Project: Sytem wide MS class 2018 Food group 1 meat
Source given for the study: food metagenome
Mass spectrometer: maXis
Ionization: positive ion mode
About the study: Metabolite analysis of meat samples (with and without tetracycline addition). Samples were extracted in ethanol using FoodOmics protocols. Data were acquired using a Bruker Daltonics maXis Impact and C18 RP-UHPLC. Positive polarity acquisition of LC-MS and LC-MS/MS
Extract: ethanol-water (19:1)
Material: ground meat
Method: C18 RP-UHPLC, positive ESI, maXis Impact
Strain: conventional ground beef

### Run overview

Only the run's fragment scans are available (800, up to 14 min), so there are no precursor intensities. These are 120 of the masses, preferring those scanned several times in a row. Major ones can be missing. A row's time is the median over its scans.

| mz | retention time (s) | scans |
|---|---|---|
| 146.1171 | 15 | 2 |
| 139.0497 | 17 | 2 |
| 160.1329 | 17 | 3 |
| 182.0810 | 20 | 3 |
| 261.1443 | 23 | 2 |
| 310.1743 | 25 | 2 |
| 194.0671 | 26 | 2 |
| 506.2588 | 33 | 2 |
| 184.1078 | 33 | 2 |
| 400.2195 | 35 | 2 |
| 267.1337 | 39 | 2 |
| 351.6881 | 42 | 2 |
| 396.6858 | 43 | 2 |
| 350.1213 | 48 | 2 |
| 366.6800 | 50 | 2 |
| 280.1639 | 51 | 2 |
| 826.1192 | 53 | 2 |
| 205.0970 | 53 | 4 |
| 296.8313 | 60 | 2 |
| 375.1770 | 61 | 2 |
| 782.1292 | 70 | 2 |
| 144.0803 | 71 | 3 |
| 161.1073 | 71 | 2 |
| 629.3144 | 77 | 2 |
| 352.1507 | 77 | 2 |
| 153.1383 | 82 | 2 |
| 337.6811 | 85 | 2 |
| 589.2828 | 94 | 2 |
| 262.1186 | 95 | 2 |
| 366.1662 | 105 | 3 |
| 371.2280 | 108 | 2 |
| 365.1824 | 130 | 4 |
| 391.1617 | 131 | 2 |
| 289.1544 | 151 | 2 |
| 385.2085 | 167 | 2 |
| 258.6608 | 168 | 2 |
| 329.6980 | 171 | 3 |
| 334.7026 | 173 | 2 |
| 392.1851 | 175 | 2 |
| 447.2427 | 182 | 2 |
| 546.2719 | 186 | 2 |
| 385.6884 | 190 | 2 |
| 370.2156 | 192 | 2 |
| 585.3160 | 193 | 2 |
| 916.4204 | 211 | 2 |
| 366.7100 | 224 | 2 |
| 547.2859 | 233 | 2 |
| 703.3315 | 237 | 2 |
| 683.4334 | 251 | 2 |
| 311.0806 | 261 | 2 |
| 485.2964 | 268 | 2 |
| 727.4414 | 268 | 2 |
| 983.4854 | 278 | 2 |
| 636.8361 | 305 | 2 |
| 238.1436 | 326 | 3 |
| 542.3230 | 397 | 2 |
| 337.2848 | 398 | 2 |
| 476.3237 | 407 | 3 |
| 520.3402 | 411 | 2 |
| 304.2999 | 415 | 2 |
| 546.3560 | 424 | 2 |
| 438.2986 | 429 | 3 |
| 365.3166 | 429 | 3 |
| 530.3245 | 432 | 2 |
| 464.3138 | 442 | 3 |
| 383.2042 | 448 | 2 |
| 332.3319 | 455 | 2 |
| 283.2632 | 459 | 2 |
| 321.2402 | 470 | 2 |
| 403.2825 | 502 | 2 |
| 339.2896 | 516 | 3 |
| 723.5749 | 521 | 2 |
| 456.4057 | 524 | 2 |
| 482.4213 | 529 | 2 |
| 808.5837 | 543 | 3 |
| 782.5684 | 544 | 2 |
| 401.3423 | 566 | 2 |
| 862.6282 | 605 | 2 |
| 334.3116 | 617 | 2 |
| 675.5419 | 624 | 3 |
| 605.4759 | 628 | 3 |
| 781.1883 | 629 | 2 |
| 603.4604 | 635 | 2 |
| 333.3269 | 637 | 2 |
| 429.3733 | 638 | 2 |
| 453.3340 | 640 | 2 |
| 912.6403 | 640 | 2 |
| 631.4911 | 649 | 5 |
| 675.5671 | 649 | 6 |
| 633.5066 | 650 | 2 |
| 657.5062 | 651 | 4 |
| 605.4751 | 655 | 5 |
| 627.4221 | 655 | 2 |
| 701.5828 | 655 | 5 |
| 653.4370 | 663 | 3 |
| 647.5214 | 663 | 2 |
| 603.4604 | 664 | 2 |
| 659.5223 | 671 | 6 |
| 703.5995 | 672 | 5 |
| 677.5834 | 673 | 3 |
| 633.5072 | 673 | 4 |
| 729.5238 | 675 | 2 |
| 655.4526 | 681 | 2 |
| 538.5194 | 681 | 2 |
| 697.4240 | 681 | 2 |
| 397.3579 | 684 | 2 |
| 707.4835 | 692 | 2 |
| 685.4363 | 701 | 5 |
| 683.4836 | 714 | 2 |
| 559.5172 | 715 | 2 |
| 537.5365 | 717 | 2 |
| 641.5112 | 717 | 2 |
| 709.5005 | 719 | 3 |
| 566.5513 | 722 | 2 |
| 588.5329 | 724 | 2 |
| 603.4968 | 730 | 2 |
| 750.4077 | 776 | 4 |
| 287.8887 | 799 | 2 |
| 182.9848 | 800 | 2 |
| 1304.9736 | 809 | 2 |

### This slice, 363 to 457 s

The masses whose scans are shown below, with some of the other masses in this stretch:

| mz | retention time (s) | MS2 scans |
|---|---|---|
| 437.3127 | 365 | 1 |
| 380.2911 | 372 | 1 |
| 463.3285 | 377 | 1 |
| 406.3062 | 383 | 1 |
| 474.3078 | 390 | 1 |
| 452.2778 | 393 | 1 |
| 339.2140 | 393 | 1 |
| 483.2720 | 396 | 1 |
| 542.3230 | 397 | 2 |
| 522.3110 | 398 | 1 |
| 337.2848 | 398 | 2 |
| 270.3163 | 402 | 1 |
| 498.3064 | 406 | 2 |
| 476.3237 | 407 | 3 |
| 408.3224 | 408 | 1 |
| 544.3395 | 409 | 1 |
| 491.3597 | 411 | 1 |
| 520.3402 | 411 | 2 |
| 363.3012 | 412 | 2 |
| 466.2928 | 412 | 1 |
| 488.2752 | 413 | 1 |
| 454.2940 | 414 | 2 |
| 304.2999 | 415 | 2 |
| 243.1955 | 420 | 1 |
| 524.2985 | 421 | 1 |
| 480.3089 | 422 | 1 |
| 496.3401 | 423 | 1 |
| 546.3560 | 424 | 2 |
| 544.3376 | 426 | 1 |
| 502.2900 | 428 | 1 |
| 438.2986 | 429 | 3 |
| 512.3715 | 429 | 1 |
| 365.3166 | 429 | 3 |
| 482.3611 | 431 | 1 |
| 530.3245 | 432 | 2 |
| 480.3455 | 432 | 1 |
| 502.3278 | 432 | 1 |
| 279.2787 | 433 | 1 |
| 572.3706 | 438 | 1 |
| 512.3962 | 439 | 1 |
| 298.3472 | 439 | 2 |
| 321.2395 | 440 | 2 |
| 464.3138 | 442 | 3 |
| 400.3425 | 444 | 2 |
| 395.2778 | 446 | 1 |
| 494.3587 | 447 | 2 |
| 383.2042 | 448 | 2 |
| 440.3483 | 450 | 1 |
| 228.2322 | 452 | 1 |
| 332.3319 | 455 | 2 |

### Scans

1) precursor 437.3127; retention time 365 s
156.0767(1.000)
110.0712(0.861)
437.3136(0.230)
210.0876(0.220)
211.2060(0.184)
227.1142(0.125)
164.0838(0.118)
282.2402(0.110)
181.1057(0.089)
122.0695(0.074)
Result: Likely formula C23H40N4O4 ([M+H]+, ion C23H41N4O4+). (p = 0.98). Likely class: Peptidomimetics.
Candidates for C23H40N4O4 [M+H]+, with the chance of each:
  CCCCCCCCCCCCCC(=O)NCCC(=O)NC(Cc1cnc[nH]1)C(=O)O (in silico): 0.22
  other: 0.78
Annotated peaks:
  m/z 110.0712 C5H8N3+
  m/z 156.0767 C6H10N3O2+
  m/z 164.0838 C10H12O2+•
  m/z 210.0876 C9H12N3O3+
  m/z 211.2060 C14H27O+
  m/z 227.1142 C9H15N4O3+
  m/z 437.3136 precursor

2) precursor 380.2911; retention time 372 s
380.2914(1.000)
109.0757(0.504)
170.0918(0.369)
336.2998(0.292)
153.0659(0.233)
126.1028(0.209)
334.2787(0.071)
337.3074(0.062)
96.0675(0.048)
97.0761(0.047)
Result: Likely formula C21H37N3O3 ([M+H]+, ion C21H38N3O3+). (p = 0.99). Likely class: Carboxylic acids and derivatives.
Candidates for C21H37N3O3 [M+H]+, with the chance of each:
  CCCCCCCCCCCCCC(=O)NC(Cc1cncn1C)C(=O)O (in silico): 0.22
  other: 0.78
Annotated peaks:
  m/z 97.0761 C5H9N2+
  m/z 109.0757 C6H9N2+
  m/z 126.1028 C6H12N3+
  m/z 153.0659 C7H9N2O2+
  m/z 170.0918 C7H12N3O2+
  m/z 336.2998 C20H38N3O+ loss of CO2
  m/z 380.2914 precursor

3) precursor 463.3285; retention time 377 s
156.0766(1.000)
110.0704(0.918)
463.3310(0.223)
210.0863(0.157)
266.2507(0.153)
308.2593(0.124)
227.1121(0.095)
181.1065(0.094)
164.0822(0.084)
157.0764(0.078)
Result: Likely formula C25H42N4O4 ([M+H]+, ion C25H43N4O4+). (p = 0.99). Likely class: Peptidomimetics.
Annotated peaks:
  m/z 110.0704 C5H8N3+
  m/z 156.0766 C6H10N3O2+
  m/z 157.0764 C10H9N2+
  m/z 164.0822 C8H10N3O+
  m/z 210.0863 C9H12N3O3+
  m/z 308.2593 C19H34NO2+ loss of C6H9N3O2
  m/z 463.3310 precursor

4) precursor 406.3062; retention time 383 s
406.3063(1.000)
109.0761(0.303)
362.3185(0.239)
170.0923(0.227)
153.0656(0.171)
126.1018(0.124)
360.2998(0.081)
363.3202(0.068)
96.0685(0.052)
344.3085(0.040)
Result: Likely formula C23H39N3O3 ([M+H]+, ion C23H40N3O3+). (p = 0.97). Likely class: Carboxylic acids and derivatives.
Annotated peaks:
  m/z 109.0761 C6H9N2+
  m/z 126.1018 C6H12N3+
  m/z 153.0656 C7H9N2O2+
  m/z 170.0923 C7H12N3O2+
  m/z 360.2998 C22H38N3O+ loss of CH2O2
  m/z 406.3063 precursor

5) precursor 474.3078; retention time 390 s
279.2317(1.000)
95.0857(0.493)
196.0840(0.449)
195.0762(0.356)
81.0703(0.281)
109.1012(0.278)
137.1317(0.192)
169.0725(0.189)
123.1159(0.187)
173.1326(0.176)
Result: Small ions: 173.1326 C13H17+, 137.1317 C10H17+, 123.1159 C9H15+, 109.1012 C8H13+, 95.0857 C7H11+, 81.0703 C6H9+. No confident formula. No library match.

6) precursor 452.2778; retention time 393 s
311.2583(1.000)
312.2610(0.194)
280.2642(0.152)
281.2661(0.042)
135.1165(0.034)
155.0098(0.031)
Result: LPE 16:1, C21H42NO7P, [M+H]+; lysophosphatidylethanolamine by its class-specific fragments.
Annotated peaks:
  m/z 280.2642 C18H34NO+ loss of C3H9O6P
  m/z 311.2583 C19H35O3+ loss of C2H8NO4P

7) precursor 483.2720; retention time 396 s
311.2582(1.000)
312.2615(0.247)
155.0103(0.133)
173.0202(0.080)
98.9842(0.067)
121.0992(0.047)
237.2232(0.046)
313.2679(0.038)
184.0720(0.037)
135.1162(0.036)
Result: Tentatively the lipid LPG 16:1 (C22H43O9P, [M+H]+). (p = 0.56).
Annotated peaks:
  m/z 98.9842 H4O4P+
  m/z 155.0103 C3H8O5P+
  m/z 173.0202 C3H10O6P+
  m/z 311.2582 C19H35O3+ loss of C3H9O6P

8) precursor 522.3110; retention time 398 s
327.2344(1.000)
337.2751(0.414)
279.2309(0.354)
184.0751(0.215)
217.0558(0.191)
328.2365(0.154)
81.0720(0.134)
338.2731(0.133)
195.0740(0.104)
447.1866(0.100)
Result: No confident formula. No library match.

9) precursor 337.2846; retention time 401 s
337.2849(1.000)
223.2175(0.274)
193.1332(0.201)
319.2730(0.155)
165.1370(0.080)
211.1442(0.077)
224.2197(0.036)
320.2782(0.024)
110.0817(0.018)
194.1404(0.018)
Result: Tentative composition C20H37N2O2+. A better scan would help confirm this. (p = 0.87).
Annotated peaks:
  m/z 193.1332 C11H17N2O+ loss of C9H20O
  m/z 211.1442 C11H19N2O2+ loss of C9H18
  m/z 223.2175 C14H27N2+ loss of C6H10O2
  m/z 319.2730 C20H35N2O+ loss of H2O
  m/z 337.2849 precursor

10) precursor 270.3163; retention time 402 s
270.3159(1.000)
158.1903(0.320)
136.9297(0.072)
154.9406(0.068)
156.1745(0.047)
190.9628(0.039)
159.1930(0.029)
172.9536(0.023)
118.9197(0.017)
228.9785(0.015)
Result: Likely formula C18H40N ([M]+, ion C18H40N+). (p = 0.73). Likely class: Organonitrogen compounds.
Annotated peaks:
  m/z 156.1745 C10H22N+ loss of C8H18
  m/z 158.1903 C10H24N+ loss of C8H16
  m/z 270.3159 precursor

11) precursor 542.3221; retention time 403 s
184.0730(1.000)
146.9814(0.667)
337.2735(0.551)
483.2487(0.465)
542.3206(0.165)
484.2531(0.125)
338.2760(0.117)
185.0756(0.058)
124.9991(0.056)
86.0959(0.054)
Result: Tentative composition C26H50NNaO7P+. (p = 0.87). Likely class: Glycerophospholipids.
Annotated peaks:
  m/z 86.0959 C5H12N+
  m/z 146.9814 C2H5NaO4P+
  m/z 337.2735 C21H37O3+
  m/z 483.2487 C23H41NaO7P+ loss of C3H9N
  m/z 542.3206 precursor

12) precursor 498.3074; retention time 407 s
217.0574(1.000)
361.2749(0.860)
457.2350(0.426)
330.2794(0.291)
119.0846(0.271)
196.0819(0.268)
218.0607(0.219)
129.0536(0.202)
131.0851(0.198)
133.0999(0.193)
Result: Tentative composition C26H44NO8+. (p = 0.53).
Annotated peaks:
  m/z 119.0846 C9H11+
  m/z 129.0536 C6H9O3+
  m/z 131.0851 C10H11+
  m/z 196.0819 C6H14NO6+
  m/z 217.0574 C8H11NO6+•
  m/z 330.2794 C22H36NO+ loss of C4H8O7
  m/z 361.2749 C23H37O3+ loss of C3H7NO5

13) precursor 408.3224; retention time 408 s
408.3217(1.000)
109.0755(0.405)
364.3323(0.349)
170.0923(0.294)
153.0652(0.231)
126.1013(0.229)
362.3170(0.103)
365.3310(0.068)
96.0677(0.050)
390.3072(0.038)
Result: Likely formula C23H41N3O3 ([M+H]+, ion C23H42N3O3+). (p = 0.99). Likely class: Carboxylic acids and derivatives.
Candidates for C23H41N3O3 [M+H]+, with the chance of each:
  CCCCCCCCCCCCCCCC(=O)NC(Cc1cncn1C)C(=O)O (in silico): 0.22
  other: 0.78
Annotated peaks:
  m/z 109.0755 C6H9N2+
  m/z 126.1013 C6H12N3+
  m/z 153.0652 C7H9N2O2+
  m/z 170.0923 C7H12N3O2+
  m/z 362.3170 C22H40N3O+ loss of CH2O2
  m/z 364.3323 C22H42N3O+ loss of CO2
  m/z 408.3217 precursor

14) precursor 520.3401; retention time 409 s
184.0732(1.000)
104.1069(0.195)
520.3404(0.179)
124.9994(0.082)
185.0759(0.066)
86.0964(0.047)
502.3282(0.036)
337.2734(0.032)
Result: Fragments are those of a lysophosphatidylcholine. Mass fits LPC 18:2, C26H50NO7P, as [M+H]+.
Annotated peaks:
  m/z 86.0964 C5H12N+
  m/z 104.1069 C5H14NO+
  m/z 124.9994 C2H6O4P+
  m/z 184.0732 C5H15NO4P+
  m/z 520.3404 precursor

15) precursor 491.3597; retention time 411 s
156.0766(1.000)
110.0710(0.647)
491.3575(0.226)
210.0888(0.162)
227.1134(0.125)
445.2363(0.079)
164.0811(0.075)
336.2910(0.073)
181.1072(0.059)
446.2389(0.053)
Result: Tentatively the lipid FA 18:1 amide of carnosine (C27H46N4O4, [M+H]+). (p = 0.66).
Annotated peaks:
  m/z 110.0710 C5H8N3+
  m/z 156.0766 C6H10N3O2+
  m/z 164.0811 C8H10N3O+
  m/z 181.1072 C8H13N4O+
  m/z 227.1134 C9H15N4O3+
  m/z 491.3575 precursor

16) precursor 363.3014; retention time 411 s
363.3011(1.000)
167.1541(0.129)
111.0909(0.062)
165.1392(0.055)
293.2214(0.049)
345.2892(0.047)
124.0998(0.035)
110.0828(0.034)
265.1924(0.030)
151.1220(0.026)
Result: The ion is C22H39N2O2+. (p = 0.93).
Annotated peaks:
  m/z 111.0909 C6H11N2+
  m/z 151.1220 C9H15N2+
  m/z 165.1392 C10H17N2+ loss of C12H22O2
  m/z 167.1541 C10H19N2+ loss of C12H20O2
  m/z 293.2214 C17H29N2O2+ loss of C5H10
  m/z 345.2892 C22H37N2O+ loss of H2O
  m/z 363.3011 precursor

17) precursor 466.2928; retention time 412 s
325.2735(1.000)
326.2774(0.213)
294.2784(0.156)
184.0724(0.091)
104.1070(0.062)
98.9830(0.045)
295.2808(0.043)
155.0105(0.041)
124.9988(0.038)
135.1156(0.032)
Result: The ion is C22H45NO7P+. (p = 1.00). Likely class: Glycerophospholipids.
Annotated peaks:
  m/z 104.1070 C5H14NO+
  m/z 155.0105 C3H8O5P+
  m/z 184.0724 C5H15NO4P+
  m/z 294.2784 C19H36NO+ loss of C3H9O6P
  m/z 325.2735 C20H37O3+ loss of C2H8NO4P

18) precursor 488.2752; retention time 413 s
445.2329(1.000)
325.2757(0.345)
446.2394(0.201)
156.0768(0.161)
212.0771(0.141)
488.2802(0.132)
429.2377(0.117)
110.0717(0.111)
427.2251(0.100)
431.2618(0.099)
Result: Likely the lipid LPE 17:1 (C22H44NO7P, [M+Na]+). This ion alone may not settle the call. (p = 0.89).
Annotated peaks:
  m/z 445.2329 C20H39NaO7P+ loss of C2H5N

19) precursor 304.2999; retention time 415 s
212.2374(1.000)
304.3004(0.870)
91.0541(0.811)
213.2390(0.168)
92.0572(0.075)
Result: Benzododecinium, CCCCCCCCCCCC[N+](C)(C)Cc1ccccc1 or a close isomer (C21H38N, [M]+). (p = 0.97). Likely class: Benzene and substituted derivatives.
Annotated peaks:
  m/z 91.0541 C7H7+
  m/z 212.2374 C14H30N+ loss of C7H8
  m/z 304.3004 precursor

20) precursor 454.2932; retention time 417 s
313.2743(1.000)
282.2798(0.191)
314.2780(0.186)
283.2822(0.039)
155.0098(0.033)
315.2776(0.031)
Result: LPE 16:0, C21H44NO7P, [M+H]+; lysophosphatidylethanolamine by its class-specific fragments.
Annotated peaks:
  m/z 282.2798 C18H36NO+ loss of C3H9O6P
  m/z 313.2743 C19H37O3+ loss of C2H8NO4P

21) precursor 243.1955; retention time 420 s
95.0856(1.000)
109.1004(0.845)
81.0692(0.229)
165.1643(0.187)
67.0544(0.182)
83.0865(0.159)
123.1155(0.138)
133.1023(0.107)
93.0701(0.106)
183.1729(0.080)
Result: Likely formula C14H26O3 ([M+H]+, ion C14H27O3+). (p = 0.87).
Candidates for C14H26O3 [M+H]+, with the chance of each:
  13-keto myristic acid, CC(=O)CCCCCCCCCCCC(=O)O: 0.11
  other: 0.89
Annotated peaks:
  m/z 67.0544 C5H7+ loss of C9H20O3
  m/z 81.0692 C6H9+ loss of C8H18O3
  m/z 93.0701 C7H9+
  m/z 95.0856 C7H11+ loss of C7H16O3
  m/z 109.1004 C8H13+ loss of C6H14O3
  m/z 165.1643 C12H21+ loss of C2H6O3

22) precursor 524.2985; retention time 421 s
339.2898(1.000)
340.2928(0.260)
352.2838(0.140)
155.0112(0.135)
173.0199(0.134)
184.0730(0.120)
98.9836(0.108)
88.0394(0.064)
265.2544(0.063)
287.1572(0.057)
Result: [M+H]+ of C24H46NO9P. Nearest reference: LPS 18:1; the fit is partial. Class: lysophosphatidylserine.
Annotated peaks:
  m/z 88.0394 C3H6NO2+
  m/z 98.9836 H4O4P+
  m/z 173.0199 C3H10O6P+
  m/z 339.2898 C21H39O3+ loss of C3H8NO6P
  m/z 352.2838 C21H38NO3+ loss of C3H9O6P

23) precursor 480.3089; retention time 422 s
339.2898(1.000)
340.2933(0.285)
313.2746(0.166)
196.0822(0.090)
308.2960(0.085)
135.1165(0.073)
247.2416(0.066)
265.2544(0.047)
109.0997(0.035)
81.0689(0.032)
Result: LPE 18:1, C23H46NO7P, [M+H]+; lysophosphatidylethanolamine by its class-specific fragments.
Annotated peaks:
  m/z 135.1165 C10H15+
  m/z 247.2416 C18H31+
  m/z 313.2746 C19H37O3+ loss of C4H10NO4P
  m/z 339.2898 C21H39O3+ loss of C2H8NO4P

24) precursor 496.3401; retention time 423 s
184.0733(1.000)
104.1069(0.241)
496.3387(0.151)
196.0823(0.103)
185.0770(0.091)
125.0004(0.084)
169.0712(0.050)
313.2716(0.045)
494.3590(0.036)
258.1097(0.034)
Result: [M+H]+ of LPC 16:0, C24H50NO7P (rule-based lipid annotation).
Annotated peaks:
  m/z 104.1069 C5H14NO+
  m/z 125.0004 C2H6O4P+
  m/z 184.0733 C5H15NO4P+
  m/z 313.2716 C19H37O3+ loss of C5H14NO4P
  m/z 496.3387 precursor

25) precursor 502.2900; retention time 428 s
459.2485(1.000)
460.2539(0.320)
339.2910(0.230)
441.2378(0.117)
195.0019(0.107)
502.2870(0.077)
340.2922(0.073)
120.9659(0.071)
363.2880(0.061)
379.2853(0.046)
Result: C23H46NO7P, seen as [M+Na]+: LPE 18:1. Double-bond position and branching are not determined. (lysophosphatidylethanolamine).
Annotated peaks:
  m/z 195.0019 C3H9NaO6P+
  m/z 363.2880 C21H40NaO3+ loss of C2H6NO4P
  m/z 441.2378 C21H39NaO6P+ loss of C2H7NO
  m/z 459.2485 C21H41NaO7P+ loss of C2H5N
  m/z 502.2870 precursor

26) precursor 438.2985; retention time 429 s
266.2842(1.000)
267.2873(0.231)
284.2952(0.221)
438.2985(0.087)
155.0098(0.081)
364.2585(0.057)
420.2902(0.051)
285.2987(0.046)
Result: LPE O-16:1, C21H44NO6P, [M+H]+ (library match). Class: ether lysophosphatidylethanolamine.
Annotated peaks:
  m/z 155.0098 C3H8O5P+
  m/z 266.2842 C18H36N+ loss of C3H9O6P
  m/z 284.2952 C18H38NO+ loss of C3H7O5P
  m/z 438.2985 precursor

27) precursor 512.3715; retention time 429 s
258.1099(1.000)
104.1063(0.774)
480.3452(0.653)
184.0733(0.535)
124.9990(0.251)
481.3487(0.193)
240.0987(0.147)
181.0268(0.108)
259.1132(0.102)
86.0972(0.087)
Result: Likely formula C25H54NO7P ([M+H]+, ion C25H55NO7P+). (p = 0.99). Likely class: Glycerophospholipids.
Candidates for C25H54NO7P [M+H]+, with the chance of each:
  1-O-(2-methoxyhexadecyl)-glycerol-3-phosphocholine, CCCCCCCCCCCCCCC(COCC(O)COP(=O)([O-])OCC[N+](C)(C)C)OC: 0.23
  CCCCCCCCCCCCCCCC(OC)OCC(O)COP(=O)([O-])OCC[N+](C)(C)C (in silico): 0.13
  other: 0.64
Annotated peaks:
  m/z 86.0972 C5H12N+
  m/z 104.1063 C5H14NO+
  m/z 124.9990 C2H6O4P+
  m/z 184.0733 C5H15NO4P+
  m/z 240.0987 C8H19NO5P+
  m/z 258.1099 C8H21NO6P+
  m/z 480.3452 C24H51NO6P+ loss of CH4O

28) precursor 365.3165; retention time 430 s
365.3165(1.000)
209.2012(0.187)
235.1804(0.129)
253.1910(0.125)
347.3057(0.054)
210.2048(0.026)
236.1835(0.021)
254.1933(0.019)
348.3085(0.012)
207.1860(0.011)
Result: The ion is C22H41N2O2+. (p = 0.97).
Annotated peaks:
  m/z 207.1860 C13H23N2+ loss of C9H18O2
  m/z 209.2012 C13H25N2+ loss of C9H16O2
  m/z 235.1804 C14H23N2O+ loss of C8H18O
  m/z 253.1910 C14H25N2O2+ loss of C8H16
  m/z 347.3057 C22H39N2O+ loss of H2O
  m/z 365.3165 precursor

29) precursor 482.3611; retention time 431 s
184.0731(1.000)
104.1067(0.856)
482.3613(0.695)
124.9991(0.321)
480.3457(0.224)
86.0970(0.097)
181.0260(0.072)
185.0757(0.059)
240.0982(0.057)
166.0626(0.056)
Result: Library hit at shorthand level: LPC O-16:0 | C24H52NO6P | [M+H]+. Branching and the place of the chain on the backbone are not determined. Class: ether lysophosphatidylcholine.
Annotated peaks:
  m/z 86.0970 C5H12N+
  m/z 104.1067 C5H14NO+
  m/z 124.9991 C2H6O4P+
  m/z 166.0626 C5H13NO3P+
  m/z 184.0731 C5H15NO4P+
  m/z 482.3613 precursor

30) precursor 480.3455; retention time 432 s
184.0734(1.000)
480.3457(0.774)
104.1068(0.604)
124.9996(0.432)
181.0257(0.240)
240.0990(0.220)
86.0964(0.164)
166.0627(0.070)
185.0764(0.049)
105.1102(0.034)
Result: The ion is C24H51NO6P+. (p = 1.00). Likely class: Glycerophospholipids.
Annotated peaks:
  m/z 86.0964 C5H12N+
  m/z 104.1068 C5H14NO+
  m/z 124.9996 C2H6O4P+
  m/z 166.0627 C5H13NO3P+
  m/z 181.0257 C5H10O5P+
  m/z 184.0734 C5H15NO4P+
  m/z 240.0990 C8H19NO5P+
  m/z 480.3457 precursor

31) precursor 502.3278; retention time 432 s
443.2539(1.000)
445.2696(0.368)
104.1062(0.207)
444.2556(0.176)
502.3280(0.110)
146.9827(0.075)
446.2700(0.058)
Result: Tentative: LPC O-16:1 (C24H50NO6P, [M+Na]+). Belongs to ether lysophosphatidylcholine.
Annotated peaks:
  m/z 104.1062 C5H14NO+
  m/z 443.2539 C21H41NaO6P+ loss of C3H9N
  m/z 445.2696 C21H43NaO6P+ loss of C3H7N
  m/z 502.3280 precursor

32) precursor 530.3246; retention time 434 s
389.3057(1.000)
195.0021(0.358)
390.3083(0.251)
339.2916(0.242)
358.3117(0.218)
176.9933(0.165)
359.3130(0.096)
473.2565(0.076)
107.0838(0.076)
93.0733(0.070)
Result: [M+H]+ of LPE 22:4, C27H48NO7P (rule-based lipid annotation).
Annotated peaks:
  m/z 339.2916 C24H37N+•
  m/z 389.3057 C25H41O3+ loss of C2H8NO4P

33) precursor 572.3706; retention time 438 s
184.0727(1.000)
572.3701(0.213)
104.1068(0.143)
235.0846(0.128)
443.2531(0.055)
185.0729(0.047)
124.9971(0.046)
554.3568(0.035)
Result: Lipid: LPC 22:4 (C30H54NO7P, [M+H]+).
Annotated peaks:
  m/z 104.1068 C5H14NO+
  m/z 184.0727 C5H15NO4P+
  m/z 235.0846 C12H13NO4+•
  m/z 443.2531 C23H40O6P+ loss of C7H15NO
  m/z 572.3701 precursor

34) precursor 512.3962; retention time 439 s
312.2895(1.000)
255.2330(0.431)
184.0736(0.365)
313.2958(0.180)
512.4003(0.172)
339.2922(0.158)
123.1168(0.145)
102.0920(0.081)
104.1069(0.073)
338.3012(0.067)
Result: Small ions: 123.1168 C9H15+, 104.1069 C5H14NO+. No confident formula. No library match.

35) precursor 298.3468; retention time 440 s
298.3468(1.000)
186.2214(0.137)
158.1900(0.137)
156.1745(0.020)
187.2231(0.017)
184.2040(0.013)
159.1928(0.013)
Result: The ion is C20H44N+. (p = 1.00). Likely class: Organonitrogen compounds.
Annotated peaks:
  m/z 156.1745 C10H22N+ loss of C10H22
  m/z 158.1900 C10H24N+ loss of C10H20
  m/z 186.2214 C12H28N+ loss of C8H16
  m/z 298.3468 precursor

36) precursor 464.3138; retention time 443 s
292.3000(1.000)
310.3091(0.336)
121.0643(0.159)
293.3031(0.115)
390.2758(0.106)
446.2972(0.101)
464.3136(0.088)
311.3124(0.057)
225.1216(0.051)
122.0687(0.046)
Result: Likely formula C23H46NO6P ([M+H]+, ion C23H47NO6P+). (p = 0.97). Likely class: Glycerophospholipids.
Candidates for C23H46NO6P [M+H]+, with the chance of each:
  CCCCCC=CCC=CCCCCCCCCNCCOP(=O)(O)OCC(O)CO (in silico): 0.14
  other: 0.86
Annotated peaks:
  m/z 121.0643 C8H9O+
  m/z 292.3000 C20H38N+ loss of C3H9O6P
  m/z 310.3091 C20H40NO+ loss of C3H7O5P
  m/z 390.2758 C20H41NO4P+ loss of C3H6O2
  m/z 464.3136 precursor

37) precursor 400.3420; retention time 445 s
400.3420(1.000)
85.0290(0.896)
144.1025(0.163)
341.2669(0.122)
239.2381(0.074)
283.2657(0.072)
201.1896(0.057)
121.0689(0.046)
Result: [M+H]+ of CAR 16:0, C23H45NO4 (rule-based lipid annotation).
Annotated peaks:
  m/z 85.0290 C4H5O2+
  m/z 144.1025 C7H14NO2+
  m/z 341.2669 C20H37O4+ loss of C3H9N
  m/z 400.3420 precursor

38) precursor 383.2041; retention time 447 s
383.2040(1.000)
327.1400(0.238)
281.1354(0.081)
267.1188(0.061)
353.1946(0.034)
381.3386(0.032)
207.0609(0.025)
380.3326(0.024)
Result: Likely Tributyl citrate, CCCCOC(=O)CC(O)(CC(=O)OCCCC)C(=O)OCCCC (C18H32O7, [M+Na]+). (p = 0.86). Likely class: Carboxylic acids and derivatives.
Candidates for C18H32O7 [M+Na]+, with the chance of each:
  Tributyl citrate, CCCCOC(=O)CC(O)(CC(=O)OCCCC)C(=O)OCCCC: 0.86
  tris(2-methylpropyl) 2-hydroxypropane-1,2,3-tricarboxylate, CC(C)COC(=O)CC(O)(CC(=O)OCC(C)C)C(=O)OCC(C)C: 0.06
  other: 0.08
Annotated peaks:
  m/z 267.1188 C12H20NaO5+ loss of C6H12O2
  m/z 281.1354 C13H22NaO5+ loss of C5H10O2
  m/z 327.1400 C14H24NaO7+ loss of C4H8
  m/z 353.1946 C17H30NaO6+ loss of CH2O
  m/z 383.2040 precursor

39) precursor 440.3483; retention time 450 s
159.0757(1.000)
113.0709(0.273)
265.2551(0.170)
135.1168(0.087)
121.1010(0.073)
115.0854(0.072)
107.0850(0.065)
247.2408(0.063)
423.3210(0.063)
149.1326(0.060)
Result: Lipid FA 18:1 amide of citrulline (C24H45N3O4, [M+H]+), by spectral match. Class: N-acyl amide.
Annotated peaks:
  m/z 107.0850 C8H11+
  m/z 113.0709 C5H9N2O+
  m/z 115.0854 C5H11N2O+
  m/z 121.1010 C9H13+
  m/z 135.1168 C10H15+
  m/z 149.1326 C11H17+
  m/z 159.0757 C6H11N2O3+
  m/z 247.2408 C18H31+ loss of C6H15N3O4
  m/z 423.3210 C24H43N2O4+ loss of NH3

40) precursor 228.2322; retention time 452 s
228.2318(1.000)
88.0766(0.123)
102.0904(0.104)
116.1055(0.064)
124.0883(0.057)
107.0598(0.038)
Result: The ion is C14H30NO+.

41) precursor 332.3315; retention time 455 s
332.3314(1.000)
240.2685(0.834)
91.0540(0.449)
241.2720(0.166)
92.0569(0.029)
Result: Benzyl-dimethyl-tetradecylammonium, CCCCCCCCCCCCCC[N+](C)(C)Cc1ccccc1 or a close isomer (C23H42N, [M]+). (p = 0.97). Likely class: Benzene and substituted derivatives.
Annotated peaks:
  m/z 91.0540 C7H7+
  m/z 240.2685 C16H34N+ loss of C7H8
  m/z 332.3314 precursor

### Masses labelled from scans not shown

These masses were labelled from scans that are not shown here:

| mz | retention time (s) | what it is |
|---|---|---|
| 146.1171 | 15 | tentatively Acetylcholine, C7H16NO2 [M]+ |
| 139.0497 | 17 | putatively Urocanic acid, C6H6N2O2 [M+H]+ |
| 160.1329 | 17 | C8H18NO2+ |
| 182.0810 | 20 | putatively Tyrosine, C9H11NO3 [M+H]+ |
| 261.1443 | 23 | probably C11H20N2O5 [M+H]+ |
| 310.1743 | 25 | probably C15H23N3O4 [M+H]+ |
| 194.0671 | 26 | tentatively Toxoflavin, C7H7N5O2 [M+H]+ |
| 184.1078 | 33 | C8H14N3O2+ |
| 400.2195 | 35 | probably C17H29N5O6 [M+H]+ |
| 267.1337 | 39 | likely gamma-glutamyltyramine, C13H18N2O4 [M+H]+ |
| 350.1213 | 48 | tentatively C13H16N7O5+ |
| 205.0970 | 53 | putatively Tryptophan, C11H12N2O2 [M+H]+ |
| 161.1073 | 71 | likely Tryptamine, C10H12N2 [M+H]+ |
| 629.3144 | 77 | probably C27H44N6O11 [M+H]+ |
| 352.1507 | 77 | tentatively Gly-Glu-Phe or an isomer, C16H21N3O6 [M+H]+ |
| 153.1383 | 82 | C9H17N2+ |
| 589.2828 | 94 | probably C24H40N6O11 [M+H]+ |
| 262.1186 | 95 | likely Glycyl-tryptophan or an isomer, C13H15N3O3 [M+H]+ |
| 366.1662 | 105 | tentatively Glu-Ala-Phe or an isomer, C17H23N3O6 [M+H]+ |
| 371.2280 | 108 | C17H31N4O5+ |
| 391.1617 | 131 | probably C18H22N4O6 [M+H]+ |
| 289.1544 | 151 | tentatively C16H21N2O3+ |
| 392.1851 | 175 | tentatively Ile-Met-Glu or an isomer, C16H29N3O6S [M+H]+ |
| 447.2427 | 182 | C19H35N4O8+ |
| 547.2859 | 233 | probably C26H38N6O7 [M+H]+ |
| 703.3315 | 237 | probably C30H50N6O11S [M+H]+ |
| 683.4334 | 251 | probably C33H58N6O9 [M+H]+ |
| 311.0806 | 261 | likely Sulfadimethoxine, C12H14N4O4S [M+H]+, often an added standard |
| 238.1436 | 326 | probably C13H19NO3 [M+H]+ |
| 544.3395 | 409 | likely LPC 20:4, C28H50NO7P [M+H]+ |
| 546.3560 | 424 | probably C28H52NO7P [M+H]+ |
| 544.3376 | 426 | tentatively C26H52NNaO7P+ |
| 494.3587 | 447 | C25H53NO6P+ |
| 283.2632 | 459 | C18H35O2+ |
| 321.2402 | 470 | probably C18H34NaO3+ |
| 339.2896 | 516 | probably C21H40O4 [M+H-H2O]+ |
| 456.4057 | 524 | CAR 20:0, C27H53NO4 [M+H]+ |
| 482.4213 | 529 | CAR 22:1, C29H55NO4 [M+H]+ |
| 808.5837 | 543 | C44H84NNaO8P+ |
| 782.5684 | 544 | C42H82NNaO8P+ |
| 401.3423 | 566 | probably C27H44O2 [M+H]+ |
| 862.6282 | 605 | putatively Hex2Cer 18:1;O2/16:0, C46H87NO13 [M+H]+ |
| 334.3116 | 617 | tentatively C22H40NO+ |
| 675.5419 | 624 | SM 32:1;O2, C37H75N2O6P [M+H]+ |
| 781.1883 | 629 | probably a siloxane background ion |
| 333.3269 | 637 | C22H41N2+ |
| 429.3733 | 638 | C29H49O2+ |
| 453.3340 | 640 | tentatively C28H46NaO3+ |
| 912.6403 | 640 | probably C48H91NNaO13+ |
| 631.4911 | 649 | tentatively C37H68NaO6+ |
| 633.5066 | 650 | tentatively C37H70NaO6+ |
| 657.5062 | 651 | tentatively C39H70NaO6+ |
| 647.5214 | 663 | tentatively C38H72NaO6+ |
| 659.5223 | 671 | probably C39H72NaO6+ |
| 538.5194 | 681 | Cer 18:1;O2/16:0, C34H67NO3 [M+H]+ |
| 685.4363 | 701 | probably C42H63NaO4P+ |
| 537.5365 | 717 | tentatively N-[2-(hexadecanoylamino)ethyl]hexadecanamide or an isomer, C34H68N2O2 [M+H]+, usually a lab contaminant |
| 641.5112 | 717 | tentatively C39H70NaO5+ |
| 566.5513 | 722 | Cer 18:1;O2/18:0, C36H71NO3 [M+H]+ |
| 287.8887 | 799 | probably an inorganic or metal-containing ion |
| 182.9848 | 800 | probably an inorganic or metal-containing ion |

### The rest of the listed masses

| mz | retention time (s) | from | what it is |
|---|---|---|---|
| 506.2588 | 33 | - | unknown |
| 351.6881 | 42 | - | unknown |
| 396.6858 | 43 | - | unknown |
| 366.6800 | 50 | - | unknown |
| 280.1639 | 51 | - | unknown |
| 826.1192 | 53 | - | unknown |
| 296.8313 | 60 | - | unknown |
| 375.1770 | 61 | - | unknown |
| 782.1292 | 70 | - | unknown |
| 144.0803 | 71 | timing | probably [M+H-NH3]+ of the molecule that gives 161.1073 (likely Tryptamine) |
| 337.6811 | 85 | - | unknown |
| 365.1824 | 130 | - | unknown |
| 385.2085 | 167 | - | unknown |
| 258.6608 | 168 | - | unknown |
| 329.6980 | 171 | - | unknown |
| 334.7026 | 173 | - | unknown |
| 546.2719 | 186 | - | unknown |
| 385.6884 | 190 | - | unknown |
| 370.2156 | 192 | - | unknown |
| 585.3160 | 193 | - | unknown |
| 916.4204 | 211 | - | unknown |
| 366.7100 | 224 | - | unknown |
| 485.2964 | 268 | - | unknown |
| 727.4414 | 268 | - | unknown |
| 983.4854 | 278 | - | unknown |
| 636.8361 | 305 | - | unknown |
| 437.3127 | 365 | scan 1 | probably C23H40N4O4 [M+H]+ |
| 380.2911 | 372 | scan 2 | probably C21H37N3O3 [M+H]+ |
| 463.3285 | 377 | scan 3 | probably C25H42N4O4 [M+H]+ |
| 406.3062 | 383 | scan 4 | probably C23H39N3O3 [M+H]+ |
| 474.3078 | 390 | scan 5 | unknown |
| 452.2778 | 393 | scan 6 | LPE 16:1, C21H42NO7P [M+H]+ |
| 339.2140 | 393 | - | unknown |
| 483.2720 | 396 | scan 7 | tentatively LPG 16:1, C22H43O9P [M+H]+ |
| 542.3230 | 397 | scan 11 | tentatively C26H50NNaO7P+ |
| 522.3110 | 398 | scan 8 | unknown |
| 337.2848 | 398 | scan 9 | tentatively C20H37N2O2+ |
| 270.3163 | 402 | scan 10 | probably C18H40N [M]+ |
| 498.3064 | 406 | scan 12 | tentatively C26H44NO8+ |
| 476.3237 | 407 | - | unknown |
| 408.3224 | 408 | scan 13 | probably C23H41N3O3 [M+H]+ |
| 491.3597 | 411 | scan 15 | tentatively FA 18:1 amide of carnosine, C27H46N4O4 [M+H]+ |
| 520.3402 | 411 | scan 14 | LPC 18:2, C26H50NO7P [M+H]+ |
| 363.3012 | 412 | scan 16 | C22H39N2O2+ |
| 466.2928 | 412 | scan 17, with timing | probably [M+H]+ of the molecule that gives 488.2752 (likely LPE 17:1) |
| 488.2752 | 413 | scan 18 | likely LPE 17:1, C22H44NO7P [M+Na]+ |
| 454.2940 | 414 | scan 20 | LPE 16:0, C21H44NO7P [M+H]+ |
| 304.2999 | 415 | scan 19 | Benzododecinium or an isomer, C21H38N [M]+, usually a lab contaminant |
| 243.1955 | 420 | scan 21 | probably C14H26O3 [M+H]+ |
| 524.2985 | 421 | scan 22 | tentatively LPS 18:1 or an isomer, C24H46NO9P [M+H]+ |
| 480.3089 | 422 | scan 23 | LPE 18:1, C23H46NO7P [M+H]+ |
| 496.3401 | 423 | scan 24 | LPC 16:0, C24H50NO7P [M+H]+ |
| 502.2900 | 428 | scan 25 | putatively LPE 18:1, C23H46NO7P [M+Na]+ |
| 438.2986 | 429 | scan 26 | putatively LPE O-16:1, C21H44NO6P [M+H]+ |
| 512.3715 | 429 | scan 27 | probably C25H54NO7P [M+H]+ |
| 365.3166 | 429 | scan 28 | C22H41N2O2+ |
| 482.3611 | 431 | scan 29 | putatively LPC O-16:0, C24H52NO6P [M+H]+ |
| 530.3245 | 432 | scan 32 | LPE 22:4, C27H48NO7P [M+H]+ |
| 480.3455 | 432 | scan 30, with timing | probably [M+H]+ of the molecule that gives 502.3278 (tentatively LPC O-16:1 or an isomer) |
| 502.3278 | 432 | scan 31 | tentatively LPC O-16:1 or an isomer, C24H50NO6P [M+Na]+ |
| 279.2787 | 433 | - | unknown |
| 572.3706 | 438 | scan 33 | LPC 22:4, C30H54NO7P [M+H]+ |
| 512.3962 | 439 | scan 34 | unknown |
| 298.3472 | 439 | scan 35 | C20H44N+ |
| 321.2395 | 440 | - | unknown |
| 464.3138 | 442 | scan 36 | probably C23H46NO6P [M+H]+ |
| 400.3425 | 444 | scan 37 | CAR 16:0, C23H45NO4 [M+H]+ |
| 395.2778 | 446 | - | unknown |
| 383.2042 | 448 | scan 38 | likely Tributyl citrate, C18H32O7 [M+Na]+, usually a lab contaminant |
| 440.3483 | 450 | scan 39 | putatively FA 18:1 amide of citrulline, C24H45N3O4 [M+H]+ |
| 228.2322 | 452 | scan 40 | probably C14H30NO+ |
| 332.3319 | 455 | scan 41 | Benzyl-dimethyl-tetradecylammonium or an isomer, C23H42N [M]+, usually a lab contaminant |
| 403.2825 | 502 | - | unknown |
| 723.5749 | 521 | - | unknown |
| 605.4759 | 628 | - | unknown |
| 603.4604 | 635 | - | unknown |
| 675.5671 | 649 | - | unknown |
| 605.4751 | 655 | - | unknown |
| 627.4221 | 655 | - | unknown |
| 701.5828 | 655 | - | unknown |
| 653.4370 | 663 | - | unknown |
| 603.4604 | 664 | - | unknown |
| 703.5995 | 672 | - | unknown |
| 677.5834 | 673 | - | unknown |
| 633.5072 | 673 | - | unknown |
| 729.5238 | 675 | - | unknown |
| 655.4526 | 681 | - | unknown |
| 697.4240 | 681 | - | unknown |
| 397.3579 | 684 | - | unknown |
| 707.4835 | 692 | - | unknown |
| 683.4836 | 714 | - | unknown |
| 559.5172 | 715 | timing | probably [M+Na]+ of the molecule that gives 537.5365 (tentatively N-[2-(hexadecanoylamino)ethyl]hexadecanamide or an isomer), usually a lab contaminant |
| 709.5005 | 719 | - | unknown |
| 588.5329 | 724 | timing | probably [M+Na]+ of the molecule that gives 566.5513 (Cer 18:1;O2/18:0) |
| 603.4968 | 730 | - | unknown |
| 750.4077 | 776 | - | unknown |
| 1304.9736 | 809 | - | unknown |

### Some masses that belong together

- At 71 s, 2 masses probably come from one molecule, likely Tryptamine (C10H12N2): 161.1073 [M+H]+ and 144.0803 [M+H-NH3]+.
- At 413 s, 2 masses probably come from one molecule, likely LPE 17:1 (C22H44NO7P): 488.2752 [M+Na]+ and 466.2928 [M+H]+.
- At 432 s, 2 masses probably come from one molecule, tentatively LPC O-16:1 or an isomer (C24H50NO6P): 502.3278 [M+Na]+ and 480.3455 [M+H]+.
- At 717 s, 2 masses probably come from one molecule, tentatively N-[2-(hexadecanoylamino)ethyl]hexadecanamide or an isomer (C34H68N2O2), usually a lab contaminant: 537.5365 [M+H]+ and 559.5172 [M+Na]+.
- At 722 s, 2 masses probably come from one molecule, Cer 18:1;O2/18:0 (C36H71NO3): 566.5513 [M+H]+ and 588.5329 [M+Na]+.